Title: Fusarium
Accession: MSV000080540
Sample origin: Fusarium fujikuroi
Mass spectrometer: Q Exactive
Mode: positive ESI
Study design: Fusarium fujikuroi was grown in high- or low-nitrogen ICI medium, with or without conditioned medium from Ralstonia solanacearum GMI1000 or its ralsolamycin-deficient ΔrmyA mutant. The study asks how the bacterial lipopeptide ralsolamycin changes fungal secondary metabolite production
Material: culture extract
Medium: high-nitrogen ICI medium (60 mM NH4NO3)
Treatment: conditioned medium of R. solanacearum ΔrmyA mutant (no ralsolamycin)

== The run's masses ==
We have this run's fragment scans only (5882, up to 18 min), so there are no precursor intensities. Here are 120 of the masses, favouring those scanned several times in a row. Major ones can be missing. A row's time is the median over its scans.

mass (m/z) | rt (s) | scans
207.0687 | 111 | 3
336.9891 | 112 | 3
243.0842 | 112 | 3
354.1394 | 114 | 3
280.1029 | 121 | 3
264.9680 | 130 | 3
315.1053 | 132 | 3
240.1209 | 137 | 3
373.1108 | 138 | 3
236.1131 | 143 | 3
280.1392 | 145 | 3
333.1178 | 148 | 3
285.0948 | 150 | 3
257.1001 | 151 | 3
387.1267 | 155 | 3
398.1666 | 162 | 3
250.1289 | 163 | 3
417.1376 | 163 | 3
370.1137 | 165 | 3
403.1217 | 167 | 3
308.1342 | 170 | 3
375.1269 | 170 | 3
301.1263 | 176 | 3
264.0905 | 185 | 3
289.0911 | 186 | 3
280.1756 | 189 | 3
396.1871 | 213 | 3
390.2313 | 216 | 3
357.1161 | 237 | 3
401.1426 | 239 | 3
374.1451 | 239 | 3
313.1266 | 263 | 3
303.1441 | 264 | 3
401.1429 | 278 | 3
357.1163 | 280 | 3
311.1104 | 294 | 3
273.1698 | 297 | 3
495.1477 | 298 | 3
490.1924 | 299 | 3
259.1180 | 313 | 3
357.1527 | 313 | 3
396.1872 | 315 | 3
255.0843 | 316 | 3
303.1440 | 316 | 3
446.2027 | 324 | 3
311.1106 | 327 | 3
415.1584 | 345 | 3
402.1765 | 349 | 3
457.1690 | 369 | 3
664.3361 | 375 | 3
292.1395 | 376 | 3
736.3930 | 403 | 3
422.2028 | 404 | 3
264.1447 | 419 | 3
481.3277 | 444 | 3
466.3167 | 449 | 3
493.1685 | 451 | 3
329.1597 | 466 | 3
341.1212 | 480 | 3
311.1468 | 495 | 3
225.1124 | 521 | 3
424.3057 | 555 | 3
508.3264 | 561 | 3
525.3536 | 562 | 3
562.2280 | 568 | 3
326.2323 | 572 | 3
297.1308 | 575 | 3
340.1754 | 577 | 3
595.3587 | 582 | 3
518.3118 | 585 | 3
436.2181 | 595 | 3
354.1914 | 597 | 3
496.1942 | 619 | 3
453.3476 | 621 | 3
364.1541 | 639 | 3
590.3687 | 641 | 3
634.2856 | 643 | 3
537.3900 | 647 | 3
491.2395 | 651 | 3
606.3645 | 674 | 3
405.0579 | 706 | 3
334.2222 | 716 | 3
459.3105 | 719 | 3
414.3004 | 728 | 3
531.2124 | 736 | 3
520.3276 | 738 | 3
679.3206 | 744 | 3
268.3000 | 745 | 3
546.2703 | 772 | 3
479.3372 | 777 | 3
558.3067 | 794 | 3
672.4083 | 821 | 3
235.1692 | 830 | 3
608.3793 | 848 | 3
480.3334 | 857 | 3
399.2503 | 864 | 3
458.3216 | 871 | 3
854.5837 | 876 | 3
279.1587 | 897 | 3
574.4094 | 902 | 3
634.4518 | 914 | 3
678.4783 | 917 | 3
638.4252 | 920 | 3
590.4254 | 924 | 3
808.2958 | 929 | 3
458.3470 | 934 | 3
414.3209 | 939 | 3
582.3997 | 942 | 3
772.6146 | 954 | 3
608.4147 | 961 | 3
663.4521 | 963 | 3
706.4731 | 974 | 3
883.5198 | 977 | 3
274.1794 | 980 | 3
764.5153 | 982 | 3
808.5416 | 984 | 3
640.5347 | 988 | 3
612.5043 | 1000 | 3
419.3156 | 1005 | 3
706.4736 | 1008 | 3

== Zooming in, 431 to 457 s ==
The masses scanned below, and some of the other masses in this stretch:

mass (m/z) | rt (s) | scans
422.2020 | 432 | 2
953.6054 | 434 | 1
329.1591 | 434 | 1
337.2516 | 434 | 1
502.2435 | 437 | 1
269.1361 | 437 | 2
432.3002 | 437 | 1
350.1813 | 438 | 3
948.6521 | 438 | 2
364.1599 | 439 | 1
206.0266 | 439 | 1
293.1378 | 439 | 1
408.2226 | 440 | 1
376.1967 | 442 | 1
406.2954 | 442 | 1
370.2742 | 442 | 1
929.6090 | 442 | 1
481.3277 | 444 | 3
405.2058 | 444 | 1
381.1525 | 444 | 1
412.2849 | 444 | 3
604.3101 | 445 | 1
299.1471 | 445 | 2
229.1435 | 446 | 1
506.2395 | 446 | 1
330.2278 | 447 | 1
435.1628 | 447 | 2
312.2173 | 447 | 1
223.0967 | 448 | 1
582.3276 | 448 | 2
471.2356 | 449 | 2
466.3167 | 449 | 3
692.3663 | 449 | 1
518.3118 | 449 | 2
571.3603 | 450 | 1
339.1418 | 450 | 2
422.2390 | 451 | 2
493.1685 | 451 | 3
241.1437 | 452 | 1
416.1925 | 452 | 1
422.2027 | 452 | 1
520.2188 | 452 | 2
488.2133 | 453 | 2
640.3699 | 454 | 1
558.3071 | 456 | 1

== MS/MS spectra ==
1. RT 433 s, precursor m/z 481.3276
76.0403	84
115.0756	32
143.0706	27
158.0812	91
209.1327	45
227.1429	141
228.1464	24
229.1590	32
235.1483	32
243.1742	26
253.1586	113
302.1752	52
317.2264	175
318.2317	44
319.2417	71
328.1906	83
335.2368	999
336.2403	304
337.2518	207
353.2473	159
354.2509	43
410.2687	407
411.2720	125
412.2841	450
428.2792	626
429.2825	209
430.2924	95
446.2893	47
Likely formula C26H41NO6 ([M+NH4]+, ion C26H45N2O6+). Confidence 0.98. Likely class: Steroids and steroid derivatives.
Ranked candidates for C26H41NO6 [M+NH4]+: 7-oxo-glycodeoxycholate, CC(CCC(=O)NCC(=O)O)C1CCC2C3C(=O)CC4CC(O)CCC4(C)C3CC(O)C12C: 31%; none of these: 69%
Peak assignments: m/z 446.2893 C26H40NO5+ (H2O + NH3 lost); m/z 428.2792 C26H38NO4+ (2 H2O + NH3 lost); m/z 410.2687 C26H36NO3+; m/z 335.2368 C24H31O+; m/z 319.2417 C24H31+; m/z 317.2264 C24H29+; m/z 253.1586 C18H21O+; m/z 227.1429 C16H19O+; m/z 209.1327 C16H17+; m/z 158.0812 C7H12NO3+; m/z 76.0403 C2H6NO2+

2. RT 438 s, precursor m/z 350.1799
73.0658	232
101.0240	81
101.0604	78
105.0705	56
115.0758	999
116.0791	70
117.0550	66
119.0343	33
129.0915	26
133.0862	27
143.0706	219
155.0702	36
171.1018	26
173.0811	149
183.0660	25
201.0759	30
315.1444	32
Likely formula C15H24O8 ([M+NH4]+, ion C15H28NO8+). Confidence 0.86.
Peak assignments: m/z 173.0811 C8H13O4+; m/z 117.0550 C5H9O3+; m/z 115.0758 C6H11O2+; m/z 105.0705 C8H9+; m/z 101.0604 C5H9O2+; m/z 101.0240 C4H5O3+; m/z 73.0658 C4H9O+

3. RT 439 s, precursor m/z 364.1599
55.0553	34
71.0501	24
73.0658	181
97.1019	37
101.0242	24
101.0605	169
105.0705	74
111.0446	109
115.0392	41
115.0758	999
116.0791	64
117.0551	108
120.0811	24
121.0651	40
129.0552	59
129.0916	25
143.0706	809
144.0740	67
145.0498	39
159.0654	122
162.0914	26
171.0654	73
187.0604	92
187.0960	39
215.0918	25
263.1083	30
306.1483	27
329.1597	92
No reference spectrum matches. Formula candidates: C15H26NO9+ 0.82. Top candidate: [M+NH4]+ of C15H22O9. Under C15H26NO9+: fragments: 187.0604 C8H11O5+, 171.0654 C8H11O4+, 159.0654 C7H11O4+, 129.0552 C6H9O3+, 121.0651 C8H9O+, 117.0551 C5H9O3+, 115.0758 C6H11O2+, 115.0392 C5H7O3+, 111.0446 C6H7O2+, 105.0705 C8H9+, 101.0605 C5H9O2+, 73.0658 C4H9O+.

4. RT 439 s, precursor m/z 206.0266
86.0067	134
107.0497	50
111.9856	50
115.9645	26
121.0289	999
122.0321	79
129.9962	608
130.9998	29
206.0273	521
Likely formula C10H7NO2S ([M+H]+, ion C10H8NO2S+). Confidence 0.96. Likely class: Organooxygen compounds.
Ranked candidates for C10H7NO2S [M+H]+: (4-hydroxyphenyl)-(1,3-thiazol-2-yl)methanone, O=C(c1ccc(O)cc1)c1nccs1: 44%; (2-hydroxyphenyl)-(1,3-thiazol-2-yl)methanone, O=C(c1nccs1)c1ccccc1O: 32%; none of these: 24%
Peak assignments: m/z 206.0273 C10H8NO2S+ (precursor); m/z 129.9962 C4H4NO2S+ (C6H4 lost); m/z 121.0289 C7H5O2+ (C3H3NS lost); m/z 111.9856 C4H2NOS+ (C6H6O lost); m/z 107.0497 C7H7O+ (C3HNOS lost); m/z 86.0067 C3H4NS+

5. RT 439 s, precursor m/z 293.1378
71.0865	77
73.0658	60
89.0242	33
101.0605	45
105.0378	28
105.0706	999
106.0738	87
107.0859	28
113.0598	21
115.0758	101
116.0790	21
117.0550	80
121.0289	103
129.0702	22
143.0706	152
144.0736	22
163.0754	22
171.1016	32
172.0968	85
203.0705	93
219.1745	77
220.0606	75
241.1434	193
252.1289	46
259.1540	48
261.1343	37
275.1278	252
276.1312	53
Likely formula C16H20O5 ([M+H]+, ion C16H21O5+). Confidence 0.70.
Peak assignments: m/z 275.1278 C16H19O4+ (H2O lost); m/z 203.0705 C12H11O3+ (C4H10O2 lost); m/z 121.0289 C7H5O2+; m/z 117.0550 C5H9O3+; m/z 115.0758 C6H11O2+; m/z 105.0706 C8H9+; m/z 101.0605 C5H9O2+; m/z 73.0658 C4H9O+; m/z 71.0865 C5H11+

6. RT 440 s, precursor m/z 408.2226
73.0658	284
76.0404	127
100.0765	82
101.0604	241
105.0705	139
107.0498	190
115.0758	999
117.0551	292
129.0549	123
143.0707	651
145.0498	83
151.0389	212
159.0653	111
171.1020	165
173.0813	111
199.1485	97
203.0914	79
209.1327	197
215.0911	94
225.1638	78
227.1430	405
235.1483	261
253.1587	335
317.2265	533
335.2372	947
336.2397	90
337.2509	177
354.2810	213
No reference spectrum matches. No confident formula. Small ions: 117.0551 C5H9O3+, 105.0705 C8H9+, 101.0604 C5H9O2+, 100.0765 C5H10NO+, 76.0404 C2H6NO2+, 73.0658 C4H9O+.

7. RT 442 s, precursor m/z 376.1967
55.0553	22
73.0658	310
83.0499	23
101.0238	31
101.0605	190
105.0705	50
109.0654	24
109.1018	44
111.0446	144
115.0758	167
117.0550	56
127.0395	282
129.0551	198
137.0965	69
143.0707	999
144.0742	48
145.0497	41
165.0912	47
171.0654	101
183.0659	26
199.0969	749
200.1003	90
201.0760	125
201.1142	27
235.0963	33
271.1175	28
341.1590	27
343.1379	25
Best ion formula, uncertain: C17H30NO8+. Confidence 0.64.
Peak assignments: m/z 201.0760 C9H13O5+; m/z 199.0969 C10H15O4+; m/z 171.0654 C8H11O4+; m/z 165.0912 C10H13O2+; m/z 145.0497 C6H9O4+; m/z 137.0965 C9H13O+; m/z 129.0551 C6H9O3+; m/z 127.0395 C6H7O3+; m/z 117.0550 C5H9O3+; m/z 115.0758 C6H11O2+; m/z 111.0446 C6H7O2+; m/z 109.1018 C8H13+; m/z 105.0705 C8H9+; m/z 101.0605 C5H9O2+; m/z 73.0658 C4H9O+

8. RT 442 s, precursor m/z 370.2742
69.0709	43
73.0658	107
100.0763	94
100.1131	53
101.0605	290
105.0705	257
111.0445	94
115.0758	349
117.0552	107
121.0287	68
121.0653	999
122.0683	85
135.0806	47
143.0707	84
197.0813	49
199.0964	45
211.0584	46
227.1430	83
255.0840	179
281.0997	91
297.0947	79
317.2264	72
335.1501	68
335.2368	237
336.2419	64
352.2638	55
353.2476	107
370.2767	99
Ion formula C24H36NO2+; adduct and structure open. Confidence 0.96.
Peak assignments: m/z 370.2767 C24H36NO2+ (precursor); m/z 353.2476 C24H33O2+ (NH3 lost); m/z 352.2638 C24H34NO+ (H2O lost); m/z 335.2368 C24H31O+ (H2O + NH3 lost); m/z 317.2264 C24H29+ (2 H2O + NH3 lost); m/z 227.1430 C16H19O+; m/z 135.0806 C9H11O+; m/z 121.0653 C8H9O+; m/z 121.0287 C7H5O2+; m/z 115.0758 C6H11O2+; m/z 111.0445 C6H7O2+; m/z 105.0705 C8H9+; m/z 101.0605 C5H9O2+; m/z 100.1131 C6H14N+; m/z 100.0763 C5H10NO+; m/z 73.0658 C4H9O+; m/z 69.0709 C5H9+

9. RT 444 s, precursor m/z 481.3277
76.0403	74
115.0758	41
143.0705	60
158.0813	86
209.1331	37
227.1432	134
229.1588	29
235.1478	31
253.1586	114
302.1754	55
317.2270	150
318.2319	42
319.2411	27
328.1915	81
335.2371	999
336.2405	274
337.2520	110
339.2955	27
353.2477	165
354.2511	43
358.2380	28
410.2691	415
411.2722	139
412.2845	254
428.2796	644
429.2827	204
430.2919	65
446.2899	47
Likely formula C26H41NO6 ([M+NH4]+, ion C26H45N2O6+). Confidence 0.98. Likely class: Steroids and steroid derivatives.
Ranked candidates for C26H41NO6 [M+NH4]+: 7-oxo-glycodeoxycholate, CC(CCC(=O)NCC(=O)O)C1CCC2C3C(=O)CC4CC(O)CCC4(C)C3CC(O)C12C: 31%; none of these: 69%
Peak assignments: m/z 446.2899 C26H40NO5+ (H2O + NH3 lost); m/z 428.2796 C26H38NO4+ (2 H2O + NH3 lost); m/z 410.2691 C26H36NO3+; m/z 353.2477 C24H33O2+; m/z 335.2371 C24H31O+; m/z 317.2270 C24H29+; m/z 253.1586 C18H21O+; m/z 227.1432 C16H19O+; m/z 158.0813 C7H12NO3+; m/z 115.0758 C6H11O2+; m/z 76.0403 C2H6NO2+

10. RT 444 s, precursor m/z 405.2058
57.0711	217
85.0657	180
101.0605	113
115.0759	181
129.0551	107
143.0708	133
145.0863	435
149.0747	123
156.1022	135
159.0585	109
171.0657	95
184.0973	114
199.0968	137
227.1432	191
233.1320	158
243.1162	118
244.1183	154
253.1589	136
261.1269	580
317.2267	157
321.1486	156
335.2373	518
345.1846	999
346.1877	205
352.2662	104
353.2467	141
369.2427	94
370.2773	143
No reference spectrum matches. No confident formula. Mass differences fit C2H4O2 to 345.1846. Small ions: 101.0605 C5H9O2+, 85.0657 C5H9O+, 57.0711 C4H9+.

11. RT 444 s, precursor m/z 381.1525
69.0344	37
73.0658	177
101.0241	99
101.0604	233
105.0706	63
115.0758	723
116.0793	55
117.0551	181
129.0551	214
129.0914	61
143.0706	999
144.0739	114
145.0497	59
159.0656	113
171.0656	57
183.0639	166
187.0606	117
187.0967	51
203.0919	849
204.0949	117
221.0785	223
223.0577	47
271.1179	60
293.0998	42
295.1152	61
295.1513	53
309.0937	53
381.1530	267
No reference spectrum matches. Formula candidates: C17H26NaO8+ 0.18. Small ions: 117.0551 C5H9O3+, 105.0706 C8H9+, 101.0604 C5H9O2+, 101.0241 C4H5O3+, 73.0658 C4H9O+.

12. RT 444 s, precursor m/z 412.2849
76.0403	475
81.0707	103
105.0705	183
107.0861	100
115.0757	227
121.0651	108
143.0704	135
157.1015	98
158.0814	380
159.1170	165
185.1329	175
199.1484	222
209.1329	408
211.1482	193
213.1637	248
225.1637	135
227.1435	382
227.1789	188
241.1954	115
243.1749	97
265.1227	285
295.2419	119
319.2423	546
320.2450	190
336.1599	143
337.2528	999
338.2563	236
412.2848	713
Ion formula C26H38NO3+; adduct and structure open. Confidence 0.99. Likely class: Steroids and steroid derivatives. Possibly formed in the source.
Peak assignments: m/z 412.2848 C26H38NO3+ (precursor); m/z 337.2528 C24H33O+ (C2H5NO2 lost); m/z 319.2423 C24H31+ (C2H7NO3 lost); m/z 295.2419 C22H31+; m/z 243.1749 C17H23O+; m/z 241.1954 C18H25+; m/z 227.1789 C17H23+; m/z 227.1435 C16H19O+; m/z 225.1637 C17H21+; m/z 213.1637 C16H21+; m/z 211.1482 C16H19+; m/z 209.1329 C16H17+; m/z 199.1484 C15H19+; m/z 185.1329 C14H17+; m/z 159.1170 C12H15+; m/z 158.0814 C7H12NO3+; m/z 157.1015 C12H13+; m/z 121.0651 C8H9O+; m/z 115.0757 C6H11O2+; m/z 107.0861 C8H11+; m/z 105.0705 C8H9+; m/z 81.0707 C6H9+; m/z 76.0403 C2H6NO2+

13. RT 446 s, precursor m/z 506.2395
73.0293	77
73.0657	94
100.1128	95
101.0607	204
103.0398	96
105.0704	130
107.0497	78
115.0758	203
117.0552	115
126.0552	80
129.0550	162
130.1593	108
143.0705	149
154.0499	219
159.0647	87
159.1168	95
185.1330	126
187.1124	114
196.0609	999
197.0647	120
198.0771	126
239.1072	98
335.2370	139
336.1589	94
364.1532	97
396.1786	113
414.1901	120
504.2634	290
Likely formula C26H35NO9 ([M+H]+, ion C26H36NO9+). Confidence 0.81.
Peak assignments: m/z 396.1786 C20H28O8+•; m/z 335.2370 C24H31O+; m/z 239.1072 C16H15O2+; m/z 198.0771 C9H12NO4+; m/z 196.0609 C9H10NO4+; m/z 187.1124 C13H15O+; m/z 185.1330 C14H17+; m/z 159.1168 C12H15+; m/z 154.0499 C7H8NO3+; m/z 130.1593 C8H20N+; m/z 129.0550 C6H9O3+; m/z 126.0552 C6H8NO2+; m/z 117.0552 C5H9O3+; m/z 115.0758 C6H11O2+; m/z 107.0497 C7H7O+; m/z 105.0704 C8H9+; m/z 103.0398 C4H7O3+; m/z 101.0607 C5H9O2+; m/z 100.1128 C6H14N+; m/z 73.0657 C4H9O+; m/z 73.0293 C3H5O2+

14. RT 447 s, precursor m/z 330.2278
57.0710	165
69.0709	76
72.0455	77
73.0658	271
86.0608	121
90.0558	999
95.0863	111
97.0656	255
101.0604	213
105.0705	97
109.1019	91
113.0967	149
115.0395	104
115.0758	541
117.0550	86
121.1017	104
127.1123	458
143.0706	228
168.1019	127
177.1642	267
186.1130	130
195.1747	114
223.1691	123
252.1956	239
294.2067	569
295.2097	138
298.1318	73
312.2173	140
Likely formula C17H31NO5 ([M+H]+, ion C17H32NO5+). Confidence 0.98.
Peak assignments: m/z 312.2173 C17H30NO4+ (H2O lost); m/z 294.2067 C17H28NO3+ (2 H2O lost); m/z 252.1956 C15H26NO2+ (C2H6O3 lost); m/z 223.1691 C14H23O2+; m/z 195.1747 C13H23O+; m/z 186.1130 C9H16NO3+; m/z 177.1642 C13H21+; m/z 168.1019 C9H14NO2+; m/z 127.1123 C8H15O+; m/z 121.1017 C9H13+; m/z 117.0550 C5H9O3+; m/z 115.0758 C6H11O2+; m/z 115.0395 C5H7O3+; m/z 113.0967 C7H13O+; m/z 109.1019 C8H13+; m/z 105.0705 C8H9+; m/z 101.0604 C5H9O2+; m/z 97.0656 C6H9O+; m/z 95.0863 C7H11+; m/z 90.0558 C3H8NO2+; m/z 86.0608 C4H8NO+; m/z 73.0658 C4H9O+; m/z 72.0455 C3H6NO+; m/z 69.0709 C5H9+; m/z 57.0710 C4H9+

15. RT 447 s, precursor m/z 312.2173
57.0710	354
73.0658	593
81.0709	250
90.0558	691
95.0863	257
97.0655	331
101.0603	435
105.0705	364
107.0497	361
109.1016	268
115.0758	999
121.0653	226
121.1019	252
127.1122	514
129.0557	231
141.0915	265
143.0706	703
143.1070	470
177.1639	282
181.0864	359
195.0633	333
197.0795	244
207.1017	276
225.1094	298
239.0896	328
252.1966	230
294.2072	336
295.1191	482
Appears at about the same time as scan 14, and the two masses fit one molecule, C17H31NO5, as [M+H]+ there and [M+H-H2O]+ here. The ion is then C17H30NO4+.
Peak assignments: m/z 294.2072 C17H28NO3+ (H2O lost); m/z 252.1966 C15H26NO2+ (C2H4O2 lost); m/z 181.0864 C10H13O3+; m/z 177.1639 C13H21+; m/z 143.1070 C8H15O2+; m/z 141.0915 C8H13O2+; m/z 129.0557 C6H9O3+; m/z 127.1122 C8H15O+; m/z 121.1019 C9H13+; m/z 121.0653 C8H9O+; m/z 115.0758 C6H11O2+; m/z 109.1016 C8H13+; m/z 107.0497 C7H7O+; m/z 105.0705 C8H9+; m/z 101.0603 C5H9O2+; m/z 97.0655 C6H9O+; m/z 95.0863 C7H11+; m/z 90.0558 C3H8NO2+; m/z 81.0709 C6H9+; m/z 73.0658 C4H9O+; m/z 57.0710 C4H9+

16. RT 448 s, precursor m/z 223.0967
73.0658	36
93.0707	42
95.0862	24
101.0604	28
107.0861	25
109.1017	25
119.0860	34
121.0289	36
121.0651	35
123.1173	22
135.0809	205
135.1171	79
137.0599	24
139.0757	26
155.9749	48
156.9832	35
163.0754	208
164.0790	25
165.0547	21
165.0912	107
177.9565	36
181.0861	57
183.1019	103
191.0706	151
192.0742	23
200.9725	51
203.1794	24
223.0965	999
Ion formula C12H15O4+; adduct and structure open. Confidence 1.00.
Peak assignments: m/z 223.0965 C12H15O4+ (precursor); m/z 191.0706 C11H11O3+ (CH4O lost); m/z 181.0861 C10H13O3+ (C2H2O lost); m/z 165.0912 C10H13O2+ (C2H2O2 lost); m/z 165.0547 C9H9O3+ (C3H6O lost); m/z 163.0754 C10H11O2+ (C2H4O2 lost); m/z 139.0757 C8H11O2+ (C4H4O2 lost); m/z 137.0599 C8H9O2+ (C4H6O2 lost); m/z 135.1171 C10H15+ (C2O4 lost); m/z 135.0809 C9H11O+ (C3H4O3 lost); m/z 123.1173 C9H15+ (C3O4 lost); m/z 121.0651 C8H9O+; m/z 121.0289 C7H5O2+; m/z 119.0860 C9H11+; m/z 109.1017 C8H13+; m/z 107.0861 C8H11+; m/z 101.0604 C5H9O2+; m/z 95.0862 C7H11+; m/z 93.0707 C7H9+; m/z 73.0658 C4H9O+

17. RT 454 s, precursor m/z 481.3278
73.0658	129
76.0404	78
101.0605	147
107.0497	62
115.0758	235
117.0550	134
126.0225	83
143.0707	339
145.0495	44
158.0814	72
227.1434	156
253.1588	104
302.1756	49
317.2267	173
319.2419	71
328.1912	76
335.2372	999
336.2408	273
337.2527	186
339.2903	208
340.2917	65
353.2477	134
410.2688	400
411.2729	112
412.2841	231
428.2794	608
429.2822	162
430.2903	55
Likely formula C26H41NO6 ([M+NH4]+, ion C26H45N2O6+). Confidence 0.94. Likely class: Steroids and steroid derivatives.
Ranked candidates for C26H41NO6 [M+NH4]+: 7-oxo-glycodeoxycholate, CC(CCC(=O)NCC(=O)O)C1CCC2C3C(=O)CC4CC(O)CCC4(C)C3CC(O)C12C: 31%; none of these: 69%
Peak assignments: m/z 428.2794 C26H38NO4+ (2 H2O + NH3 lost); m/z 410.2688 C26H36NO3+; m/z 353.2477 C24H33O2+; m/z 339.2903 C21H39O3+; m/z 337.2527 C24H33O+; m/z 335.2372 C24H31O+; m/z 319.2419 C24H31+; m/z 317.2267 C24H29+; m/z 253.1588 C18H21O+; m/z 227.1434 C16H19O+; m/z 158.0814 C7H12NO3+; m/z 145.0495 C6H9O4+; m/z 117.0550 C5H9O3+; m/z 115.0758 C6H11O2+; m/z 107.0497 C7H7O+; m/z 101.0605 C5H9O2+; m/z 76.0404 C2H6NO2+; m/z 73.0658 C4H9O+

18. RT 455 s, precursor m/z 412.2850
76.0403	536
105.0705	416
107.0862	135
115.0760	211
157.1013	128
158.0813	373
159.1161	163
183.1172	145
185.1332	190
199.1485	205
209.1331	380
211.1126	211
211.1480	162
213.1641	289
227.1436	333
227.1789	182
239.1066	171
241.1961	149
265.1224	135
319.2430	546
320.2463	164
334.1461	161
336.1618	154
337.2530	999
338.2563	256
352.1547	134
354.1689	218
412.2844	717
Ion formula C26H38NO3+; adduct and structure open. Possibly formed in the source. Confidence 0.96.
Peak assignments: m/z 412.2844 C26H38NO3+ (precursor); m/z 337.2530 C24H33O+ (C2H5NO2 lost); m/z 319.2430 C24H31+ (C2H7NO3 lost); m/z 241.1961 C18H25+; m/z 239.1066 C16H15O2+; m/z 227.1789 C17H23+; m/z 227.1436 C16H19O+; m/z 213.1641 C16H21+; m/z 211.1480 C16H19+; m/z 211.1126 C15H15O+; m/z 209.1331 C16H17+; m/z 199.1485 C15H19+; m/z 185.1332 C14H17+; m/z 183.1172 C14H15+; m/z 158.0813 C7H12NO3+; m/z 157.1013 C12H13+; m/z 115.0760 C6H11O2+; m/z 107.0862 C8H11+; m/z 105.0705 C8H9+; m/z 76.0403 C2H6NO2+

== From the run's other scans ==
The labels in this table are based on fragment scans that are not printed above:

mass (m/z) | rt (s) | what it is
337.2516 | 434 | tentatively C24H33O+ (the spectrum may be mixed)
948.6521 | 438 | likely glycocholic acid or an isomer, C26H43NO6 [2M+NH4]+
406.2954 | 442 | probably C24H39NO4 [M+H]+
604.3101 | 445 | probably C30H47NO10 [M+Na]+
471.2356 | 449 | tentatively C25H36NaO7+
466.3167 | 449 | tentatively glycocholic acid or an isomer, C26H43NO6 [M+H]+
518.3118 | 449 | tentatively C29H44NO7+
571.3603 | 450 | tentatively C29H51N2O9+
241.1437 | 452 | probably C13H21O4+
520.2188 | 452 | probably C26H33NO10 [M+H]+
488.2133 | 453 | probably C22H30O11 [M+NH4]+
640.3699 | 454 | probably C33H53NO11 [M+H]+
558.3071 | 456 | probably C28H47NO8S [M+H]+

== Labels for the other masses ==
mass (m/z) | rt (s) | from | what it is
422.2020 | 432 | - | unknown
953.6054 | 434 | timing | probably [2M+Na]+ of the molecule that gives 948.6521 (likely glycocholic acid or an isomer)
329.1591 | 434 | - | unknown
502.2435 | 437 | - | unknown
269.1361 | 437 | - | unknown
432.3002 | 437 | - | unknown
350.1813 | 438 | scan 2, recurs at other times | probably C15H24O8 [M+NH4]+ (perhaps background, or a peak's tail)
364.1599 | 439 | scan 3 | unknown
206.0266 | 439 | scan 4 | probably C10H7NO2S [M+H]+
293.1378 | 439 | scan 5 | probably C16H20O5 [M+H]+
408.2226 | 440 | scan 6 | unknown
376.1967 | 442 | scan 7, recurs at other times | tentatively C17H30NO8+ (perhaps background, or a peak's tail)
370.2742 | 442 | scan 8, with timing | probably [M+H-2H2O]+ of the molecule that gives 406.2954 (C24H39NO4)
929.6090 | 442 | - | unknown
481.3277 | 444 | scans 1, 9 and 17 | probably C26H41NO6 [M+NH4]+
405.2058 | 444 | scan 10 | unknown
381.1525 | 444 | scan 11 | unknown
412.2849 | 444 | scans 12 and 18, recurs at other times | C26H38NO3+ (perhaps background, or a peak's tail)
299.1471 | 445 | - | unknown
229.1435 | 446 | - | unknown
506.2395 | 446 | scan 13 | probably C26H35NO9 [M+H]+
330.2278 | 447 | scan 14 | probably C17H31NO5 [M+H]+
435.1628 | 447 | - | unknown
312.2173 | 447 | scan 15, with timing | probably [M+H-H2O]+ of the molecule that gives 330.2278 (C17H31NO5)
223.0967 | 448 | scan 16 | C12H15O4+
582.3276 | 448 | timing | probably [M+H]+ of the molecule that gives 604.3101 (C30H47NO10)
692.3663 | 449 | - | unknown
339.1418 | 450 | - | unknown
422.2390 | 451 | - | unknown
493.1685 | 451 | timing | probably [M+Na]+ of the molecule that gives 488.2133 (C22H30O11)
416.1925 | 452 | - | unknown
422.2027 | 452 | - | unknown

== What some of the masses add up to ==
- At 438 s, 2 masses probably come from one molecule, likely glycocholic acid or an isomer (C26H43NO6): 948.6521 [2M+NH4]+ and 953.6054 [2M+Na]+.
- At 442 s, 2 masses probably come from one molecule, C24H39NO4: 406.2954 [M+H]+ and 370.2742 [M+H-2H2O]+.
- At 445 s, 2 masses probably come from one molecule, C30H47NO10: 604.3101 [M+Na]+ and 582.3276 [M+H]+.
- At 447 s, 2 masses probably come from one molecule, C17H31NO5: 330.2278 [M+H]+ and 312.2173 [M+H-H2O]+.
- At 453 s, 2 masses probably come from one molecule, C22H30O11: 488.2133 [M+NH4]+ and 493.1685 [M+Na]+.